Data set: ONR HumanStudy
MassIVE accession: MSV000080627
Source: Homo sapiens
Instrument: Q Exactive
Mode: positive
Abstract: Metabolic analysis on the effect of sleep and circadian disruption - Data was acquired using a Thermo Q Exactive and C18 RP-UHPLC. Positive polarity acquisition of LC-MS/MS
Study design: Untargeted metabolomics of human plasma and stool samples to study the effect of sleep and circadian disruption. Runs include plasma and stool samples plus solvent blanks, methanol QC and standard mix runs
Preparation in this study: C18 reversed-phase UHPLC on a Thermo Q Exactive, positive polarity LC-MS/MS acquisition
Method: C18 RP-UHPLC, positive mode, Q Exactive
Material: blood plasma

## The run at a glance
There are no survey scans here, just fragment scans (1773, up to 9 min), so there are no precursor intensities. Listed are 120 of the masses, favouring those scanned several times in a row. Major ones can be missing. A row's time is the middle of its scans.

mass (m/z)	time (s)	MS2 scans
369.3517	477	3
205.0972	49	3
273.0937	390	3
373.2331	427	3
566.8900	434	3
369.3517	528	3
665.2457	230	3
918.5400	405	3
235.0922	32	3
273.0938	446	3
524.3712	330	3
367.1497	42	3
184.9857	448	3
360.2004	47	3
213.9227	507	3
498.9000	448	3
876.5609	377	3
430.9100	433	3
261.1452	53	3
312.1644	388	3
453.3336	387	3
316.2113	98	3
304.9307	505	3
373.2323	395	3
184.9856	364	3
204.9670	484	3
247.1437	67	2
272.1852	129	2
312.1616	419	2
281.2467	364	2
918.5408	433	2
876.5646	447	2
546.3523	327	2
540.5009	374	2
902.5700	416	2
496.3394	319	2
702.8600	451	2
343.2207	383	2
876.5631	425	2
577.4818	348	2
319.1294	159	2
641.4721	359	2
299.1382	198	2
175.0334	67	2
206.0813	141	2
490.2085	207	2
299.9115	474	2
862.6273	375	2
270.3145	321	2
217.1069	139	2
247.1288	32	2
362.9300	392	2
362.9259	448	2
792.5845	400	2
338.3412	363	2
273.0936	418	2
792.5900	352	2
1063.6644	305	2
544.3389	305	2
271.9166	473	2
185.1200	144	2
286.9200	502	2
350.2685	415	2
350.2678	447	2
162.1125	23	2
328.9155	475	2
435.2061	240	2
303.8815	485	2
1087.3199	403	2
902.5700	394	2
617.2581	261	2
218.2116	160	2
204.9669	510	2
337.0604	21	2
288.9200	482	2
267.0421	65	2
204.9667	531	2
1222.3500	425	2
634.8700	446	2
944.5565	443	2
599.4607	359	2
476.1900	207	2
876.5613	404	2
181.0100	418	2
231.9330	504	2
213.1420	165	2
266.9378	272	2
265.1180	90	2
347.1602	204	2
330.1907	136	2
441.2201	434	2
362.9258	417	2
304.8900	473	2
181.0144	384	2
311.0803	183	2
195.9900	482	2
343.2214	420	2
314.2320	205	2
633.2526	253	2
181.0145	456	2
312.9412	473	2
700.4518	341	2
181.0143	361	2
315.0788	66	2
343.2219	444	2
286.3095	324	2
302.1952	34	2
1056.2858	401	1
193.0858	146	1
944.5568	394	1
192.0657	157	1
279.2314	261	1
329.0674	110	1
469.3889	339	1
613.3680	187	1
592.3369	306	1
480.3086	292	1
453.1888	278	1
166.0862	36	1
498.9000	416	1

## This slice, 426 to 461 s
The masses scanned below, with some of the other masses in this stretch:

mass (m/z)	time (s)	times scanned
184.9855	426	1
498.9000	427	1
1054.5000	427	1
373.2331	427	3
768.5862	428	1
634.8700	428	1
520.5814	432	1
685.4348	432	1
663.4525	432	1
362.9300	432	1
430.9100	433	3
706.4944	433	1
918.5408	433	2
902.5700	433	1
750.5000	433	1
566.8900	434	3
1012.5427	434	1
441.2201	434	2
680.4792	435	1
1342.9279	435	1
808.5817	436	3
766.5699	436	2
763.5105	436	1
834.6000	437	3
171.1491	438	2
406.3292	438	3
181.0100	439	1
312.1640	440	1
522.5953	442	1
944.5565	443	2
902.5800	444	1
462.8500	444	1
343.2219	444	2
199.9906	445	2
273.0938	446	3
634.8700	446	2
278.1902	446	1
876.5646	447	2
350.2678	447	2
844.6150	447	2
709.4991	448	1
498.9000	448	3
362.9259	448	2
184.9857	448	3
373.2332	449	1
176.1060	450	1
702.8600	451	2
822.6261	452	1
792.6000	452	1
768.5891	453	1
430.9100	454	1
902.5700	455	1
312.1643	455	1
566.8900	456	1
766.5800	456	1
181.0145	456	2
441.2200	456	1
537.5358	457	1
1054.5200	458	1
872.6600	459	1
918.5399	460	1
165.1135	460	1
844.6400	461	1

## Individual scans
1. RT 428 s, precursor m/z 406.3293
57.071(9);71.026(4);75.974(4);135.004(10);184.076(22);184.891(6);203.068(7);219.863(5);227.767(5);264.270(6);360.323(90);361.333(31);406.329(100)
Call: Ion formula C25H44NO3+; adduct and structure open. This scan alone may not settle the call.

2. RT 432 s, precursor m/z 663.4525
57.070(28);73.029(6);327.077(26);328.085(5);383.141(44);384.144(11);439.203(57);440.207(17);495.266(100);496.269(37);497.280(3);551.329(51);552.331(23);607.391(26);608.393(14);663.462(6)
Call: Fragments: 495.266 C30H40O4P+, 439.203 C26H32O4P+. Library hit: Tris(2,4-di-tert-butylphenyl)phosphate; C42H63O4P; [M+H]+; CC(C)(C)c1ccc(OP(=O)(Oc2ccc(C(C)(C)C)cc2C(C)(C)C)Oc2ccc(C(C)(C)C)cc2C(C)(C)C)c(C(C)(C)C)c1. Regioisomers cannot be ruled out by MS2. (Organic phosphoric acids and derivatives)

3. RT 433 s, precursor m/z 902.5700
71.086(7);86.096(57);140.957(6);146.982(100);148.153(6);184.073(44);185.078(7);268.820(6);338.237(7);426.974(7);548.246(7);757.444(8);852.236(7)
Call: By mass alone: 86.096 C5H12N+, 71.086 C5H11+.

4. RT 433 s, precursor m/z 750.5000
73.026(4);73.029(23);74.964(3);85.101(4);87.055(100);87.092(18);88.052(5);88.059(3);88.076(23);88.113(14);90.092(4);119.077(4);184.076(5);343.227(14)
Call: By mass alone: 88.113 C5H14N+, 88.076 C4H10NO+, 87.092 C4H11N2+, 87.055 C3H7N2O+, 73.029 C3H5O2+.

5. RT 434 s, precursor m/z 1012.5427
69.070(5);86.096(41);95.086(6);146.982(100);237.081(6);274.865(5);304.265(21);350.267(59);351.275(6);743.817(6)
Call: By mass alone: 95.086 C7H11+, 86.096 C5H12N+.

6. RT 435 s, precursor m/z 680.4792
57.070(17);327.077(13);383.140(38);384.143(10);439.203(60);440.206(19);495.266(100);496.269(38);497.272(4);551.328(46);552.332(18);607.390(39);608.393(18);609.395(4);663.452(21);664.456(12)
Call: Elutes with scan 2, and the two masses fit one molecule, C42H63O4P, as [M+H]+ there and [M+NH4]+ here. Fragments: 551.328 C34H48O4P+, 495.266 C30H40O4P+, 439.203 C26H32O4P+. [M+NH4]+ of C42H63O4P, probably Tris(2,4-di-tert-butylphenyl)phosphate, CC(C)(C)c1ccc(OP(=O)(Oc2ccc(C(C)(C)C)cc2C(C)(C)C)Oc2ccc(C(C)(C)C)cc2C(C)(C)C)c(C(C)(C)C)c1. (p = 0.86). Class: Organic phosphoric acids and derivatives.
Structure candidates for C42H63O4P [M+NH4]+, most likely first: Tris(2,4-di-tert-butylphenyl)phosphate, CC(C)(C)c1ccc(OP(=O)(Oc2ccc(C(C)(C)C)cc2C(C)(C)C)Oc2ccc(C(C)(C)C)cc2C(C)(C)C)c(C(C)(C)C)c1 (0.86) | not listed (0.14)

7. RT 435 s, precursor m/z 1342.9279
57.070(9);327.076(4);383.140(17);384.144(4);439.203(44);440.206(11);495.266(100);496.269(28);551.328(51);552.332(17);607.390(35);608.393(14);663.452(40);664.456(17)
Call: Elutes with scan 2, and together they fit one molecule, C42H63O4P, as [M+H]+ there and [2M+NH4]+ here. That would make the ion C84H130NO8P2+.

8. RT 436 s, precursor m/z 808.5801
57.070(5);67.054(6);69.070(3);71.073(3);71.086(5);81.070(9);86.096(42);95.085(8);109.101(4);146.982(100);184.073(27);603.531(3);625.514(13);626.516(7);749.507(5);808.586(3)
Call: Assigned product ions: 146.982 C2H5NaO4P+, 95.085 C7H11+, 86.096 C5H12N+, 81.070 C6H9+. Tentative composition C44H84NNaO8P+. (p = 0.77) Class: Glycerophospholipids.

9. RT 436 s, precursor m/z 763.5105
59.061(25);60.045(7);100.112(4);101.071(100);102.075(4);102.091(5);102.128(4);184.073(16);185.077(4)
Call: By mass alone: 101.071 C4H9N2O+, 60.045 C2H6NO+, 59.061 C2H7N2+.

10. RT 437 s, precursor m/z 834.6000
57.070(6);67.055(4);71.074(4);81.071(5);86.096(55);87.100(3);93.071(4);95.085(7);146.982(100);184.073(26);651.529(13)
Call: Assigned ions: 146.982 C2H5NaO4P+, 95.085 C7H11+, 86.096 C5H12N+. C46H86NNaO8P+; most likely C46H86NO8P as [M+Na]+. No structure assigned. (p = 0.83) Class: Glycerophospholipids.

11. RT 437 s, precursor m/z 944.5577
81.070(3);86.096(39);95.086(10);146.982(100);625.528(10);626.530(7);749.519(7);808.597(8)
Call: By mass alone: 95.086 C7H11+, 86.096 C5H12N+.

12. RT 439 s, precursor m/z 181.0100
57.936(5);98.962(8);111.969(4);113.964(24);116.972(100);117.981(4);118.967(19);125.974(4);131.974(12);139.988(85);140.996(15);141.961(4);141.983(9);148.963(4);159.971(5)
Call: Reads as inorganic or metal-containing ion. (p = 0.80)

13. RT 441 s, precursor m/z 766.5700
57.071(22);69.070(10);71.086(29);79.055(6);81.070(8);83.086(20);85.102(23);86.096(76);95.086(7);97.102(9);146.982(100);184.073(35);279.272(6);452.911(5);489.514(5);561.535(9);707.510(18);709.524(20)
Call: Assigned product ions: 184.073 C5H15NO4P+, 86.096 C5H12N+, 85.102 C6H13+, 83.086 C6H11+, 71.086 C5H11+, 57.071 C4H9+. Tentative composition C44H81NO7P+. (p = 0.79) Class: Glycerophospholipids.

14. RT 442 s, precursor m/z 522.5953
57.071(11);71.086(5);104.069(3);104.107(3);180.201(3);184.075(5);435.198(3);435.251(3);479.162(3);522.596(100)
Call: By mass alone: 104.107 C5H14NO+, 71.086 C5H11+, 57.071 C4H9+.

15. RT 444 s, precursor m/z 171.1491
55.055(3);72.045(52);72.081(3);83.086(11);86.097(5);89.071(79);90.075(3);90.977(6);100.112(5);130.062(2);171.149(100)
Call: Assigned ions: 100.112 C6H14N+, 89.071 C3H9N2O+, 83.086 C6H11+, 72.045 C3H6NO+. C9H19N2O+; most likely C9H18N2O as [M+H]+. No structure assigned. (p = 0.88).
Structure candidates for C9H18N2O [M+H]+, most likely first: 3-Cyclohexyl-1,1-dimethylurea, CN(C)C(=O)NC1CCCCC1 (0.27) | not listed (0.73)

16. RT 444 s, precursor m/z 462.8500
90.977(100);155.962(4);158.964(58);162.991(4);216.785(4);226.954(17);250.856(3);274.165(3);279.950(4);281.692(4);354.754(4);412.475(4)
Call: Likely salt cluster ion: C4H8O10Cl2Na6K+. (p = 0.87)

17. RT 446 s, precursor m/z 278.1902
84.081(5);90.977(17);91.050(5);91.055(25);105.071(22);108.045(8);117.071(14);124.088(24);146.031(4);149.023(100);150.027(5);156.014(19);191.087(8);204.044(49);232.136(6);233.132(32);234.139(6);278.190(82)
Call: Assigned product ions: 233.132 C18H17+, 91.055 C7H7+, 84.081 C5H10N+. Ion formula C20H24N+; adduct and structure open. Much of the strong signal is not assigned to this ion.

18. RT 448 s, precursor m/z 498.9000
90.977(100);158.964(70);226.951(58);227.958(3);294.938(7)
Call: Reads as salt cluster ion. (p = 0.96)

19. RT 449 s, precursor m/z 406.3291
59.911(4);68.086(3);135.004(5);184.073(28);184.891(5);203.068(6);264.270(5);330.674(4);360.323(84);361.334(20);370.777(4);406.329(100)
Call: Tentative formulas, best first: C23H45NNaO3+ 0.08. Precursor loses CH2O2 to 360.323.

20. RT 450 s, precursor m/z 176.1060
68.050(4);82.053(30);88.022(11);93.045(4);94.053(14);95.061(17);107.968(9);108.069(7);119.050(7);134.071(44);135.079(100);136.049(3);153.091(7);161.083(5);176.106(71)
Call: Tentative composition C11H14NO+.

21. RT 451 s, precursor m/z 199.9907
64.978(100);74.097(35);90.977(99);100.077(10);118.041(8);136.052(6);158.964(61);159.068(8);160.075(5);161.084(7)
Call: Reads as inorganic or metal-containing ion. (p = 0.80)

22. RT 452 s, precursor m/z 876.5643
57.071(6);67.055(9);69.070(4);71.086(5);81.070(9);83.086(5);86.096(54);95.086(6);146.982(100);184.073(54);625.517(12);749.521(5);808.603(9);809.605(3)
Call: By mass alone: 95.086 C7H11+, 86.096 C5H12N+, 81.070 C6H9+, 67.055 C5H7+, 57.071 C4H9+.

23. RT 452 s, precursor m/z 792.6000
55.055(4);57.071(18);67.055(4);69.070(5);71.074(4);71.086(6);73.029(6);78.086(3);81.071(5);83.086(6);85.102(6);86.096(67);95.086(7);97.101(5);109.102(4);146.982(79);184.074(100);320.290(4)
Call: Tentative composition C45H83N3O6P+. Another ion of the same compound would help confirm this. (p = 0.77)

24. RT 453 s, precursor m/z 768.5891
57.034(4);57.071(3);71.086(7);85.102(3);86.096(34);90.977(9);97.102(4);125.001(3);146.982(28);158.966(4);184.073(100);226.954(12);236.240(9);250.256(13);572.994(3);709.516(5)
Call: Assigned ions: 184.073 C5H15NO4P+, 86.096 C5H12N+. Likely the lipid PC O-36:4 (C44H82NO7P, [M+H]+). (p = 0.77)

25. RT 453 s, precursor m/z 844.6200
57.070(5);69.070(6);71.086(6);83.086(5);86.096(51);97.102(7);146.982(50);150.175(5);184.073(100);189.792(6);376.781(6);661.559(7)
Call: Tentative composition C48H88NNaO7P+. Another ion of the same compound would help confirm this. (p = 0.64)

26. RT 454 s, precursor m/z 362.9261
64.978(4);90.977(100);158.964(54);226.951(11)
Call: Reads as salt cluster ion. (p = 0.94)

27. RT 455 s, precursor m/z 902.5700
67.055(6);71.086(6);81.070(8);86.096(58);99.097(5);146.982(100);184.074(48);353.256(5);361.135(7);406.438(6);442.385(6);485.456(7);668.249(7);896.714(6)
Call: Tentative composition C45H86NNaO13P+. Another ion of the same compound would help confirm this. (p = 0.77)

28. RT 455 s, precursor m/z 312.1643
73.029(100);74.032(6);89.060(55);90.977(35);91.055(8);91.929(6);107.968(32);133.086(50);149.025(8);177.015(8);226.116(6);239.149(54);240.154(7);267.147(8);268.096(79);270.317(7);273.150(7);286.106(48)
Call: Tentative composition C12H26NO8+. This scan alone may not settle the call. (p = 0.65).
Structure candidates for C12H22O8 [M+NH4]+, most likely first: O=COCCOCCOCCOCCOCCOC=O (in silico) (0.11) | not listed (0.89)

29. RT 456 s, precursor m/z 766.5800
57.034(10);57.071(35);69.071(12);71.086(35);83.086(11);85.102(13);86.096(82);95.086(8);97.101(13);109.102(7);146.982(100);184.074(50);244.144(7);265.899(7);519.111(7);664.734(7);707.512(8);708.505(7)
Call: By mass alone: 97.101 C7H13+, 86.096 C5H12N+, 85.102 C6H13+, 71.086 C5H11+, 57.071 C4H9+.

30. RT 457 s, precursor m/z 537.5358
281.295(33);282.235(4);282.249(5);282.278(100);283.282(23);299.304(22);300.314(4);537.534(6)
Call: Assigned ions: 299.304 C18H39N2O+, 282.278 C18H36NO+, 281.295 C18H37N2+. [M+H]+ of C34H68N2O2; a weak lead is N-[2-(hexadecanoylamino)ethyl]hexadecanamide, CCCCCCCCCCCCCCCC(=O)NCCNC(=O)CCCCCCCCCCCCCCC or something close to it. (p = 0.68) Class: Fatty Acyls.

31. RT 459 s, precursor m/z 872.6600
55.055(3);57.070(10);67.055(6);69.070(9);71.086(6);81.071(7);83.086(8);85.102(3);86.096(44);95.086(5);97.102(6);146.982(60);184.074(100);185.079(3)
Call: By mass alone: 86.096 C5H12N+, 83.086 C6H11+, 81.071 C6H9+, 69.070 C5H9+, 57.070 C4H9+.

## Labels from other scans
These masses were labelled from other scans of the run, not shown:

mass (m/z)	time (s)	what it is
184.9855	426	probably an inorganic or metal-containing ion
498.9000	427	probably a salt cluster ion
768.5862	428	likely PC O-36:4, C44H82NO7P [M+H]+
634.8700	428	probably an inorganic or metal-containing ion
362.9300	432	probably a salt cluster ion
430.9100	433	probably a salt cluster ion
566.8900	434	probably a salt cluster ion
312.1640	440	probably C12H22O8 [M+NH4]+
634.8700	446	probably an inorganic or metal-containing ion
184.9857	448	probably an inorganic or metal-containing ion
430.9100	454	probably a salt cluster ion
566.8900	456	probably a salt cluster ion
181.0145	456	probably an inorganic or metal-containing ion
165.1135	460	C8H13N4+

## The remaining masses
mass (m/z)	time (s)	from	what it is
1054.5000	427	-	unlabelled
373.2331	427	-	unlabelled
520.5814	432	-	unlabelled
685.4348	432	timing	probably [M+Na]+ of the molecule that gives 663.4525 (putatively Tris(2,4-di-tert-butylphenyl)phosphate), usually a lab contaminant
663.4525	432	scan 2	putatively Tris(2,4-di-tert-butylphenyl)phosphate, C42H63O4P [M+H]+, usually a lab contaminant
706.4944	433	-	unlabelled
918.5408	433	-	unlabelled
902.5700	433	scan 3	unlabelled
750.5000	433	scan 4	unlabelled
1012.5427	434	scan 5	unlabelled
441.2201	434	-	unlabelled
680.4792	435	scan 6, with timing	probably [M+NH4]+ of the molecule that gives 663.4525 (putatively Tris(2,4-di-tert-butylphenyl)phosphate), usually a lab contaminant
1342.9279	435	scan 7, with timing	probably [2M+NH4]+ of the molecule that gives 663.4525 (putatively Tris(2,4-di-tert-butylphenyl)phosphate), usually a lab contaminant
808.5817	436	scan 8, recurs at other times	tentatively C44H84NNaO8P+ (perhaps background, or a peak's tail)
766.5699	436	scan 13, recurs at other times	tentatively C44H81NO7P+ (perhaps background, or a peak's tail)
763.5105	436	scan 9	unlabelled
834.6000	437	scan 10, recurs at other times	probably C46H86NO8P [M+Na]+ (perhaps background, or a peak's tail)
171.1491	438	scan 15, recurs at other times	probably C9H18N2O [M+H]+ (perhaps background, or a peak's tail)
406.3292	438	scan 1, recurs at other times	probably C25H44NO3+ (perhaps background, or a peak's tail)
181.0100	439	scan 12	probably an inorganic or metal-containing ion
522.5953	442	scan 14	unlabelled
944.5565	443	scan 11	unlabelled
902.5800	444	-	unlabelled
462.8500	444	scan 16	probably a salt cluster ion
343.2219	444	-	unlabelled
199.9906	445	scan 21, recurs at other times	probably an inorganic or metal-containing ion (perhaps background, or a peak's tail)
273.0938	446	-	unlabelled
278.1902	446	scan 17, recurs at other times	probably C20H24N+ (the spectrum may be mixed) (perhaps background, or a peak's tail)
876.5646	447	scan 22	unlabelled
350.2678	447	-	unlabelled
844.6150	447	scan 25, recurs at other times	tentatively C48H88NNaO7P+ (perhaps background, or a peak's tail)
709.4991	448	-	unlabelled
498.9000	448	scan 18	probably a salt cluster ion
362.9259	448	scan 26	probably a salt cluster ion
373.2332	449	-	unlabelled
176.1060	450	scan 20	tentatively C11H14NO+
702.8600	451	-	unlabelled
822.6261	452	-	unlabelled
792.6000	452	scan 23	tentatively C45H83N3O6P+
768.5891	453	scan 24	likely PC O-36:4, C44H82NO7P [M+H]+
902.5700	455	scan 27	tentatively C45H86NNaO13P+
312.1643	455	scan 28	tentatively C12H26NO8+
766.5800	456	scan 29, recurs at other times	unlabelled (perhaps background, or a peak's tail)
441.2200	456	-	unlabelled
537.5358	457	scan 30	tentatively N-[2-(hexadecanoylamino)ethyl]hexadecanamide or an isomer, C34H68N2O2 [M+H]+, usually a lab contaminant
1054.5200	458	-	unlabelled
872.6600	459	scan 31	unlabelled
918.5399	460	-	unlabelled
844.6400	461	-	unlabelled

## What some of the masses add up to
- At 432 s, 4 masses probably come from one molecule, putatively Tris(2,4-di-tert-butylphenyl)phosphate (C42H63O4P), usually a lab contaminant: 663.4525 [M+H]+, 685.4348 [M+Na]+, 680.4792 [M+NH4]+ and 1342.9279 [2M+NH4]+.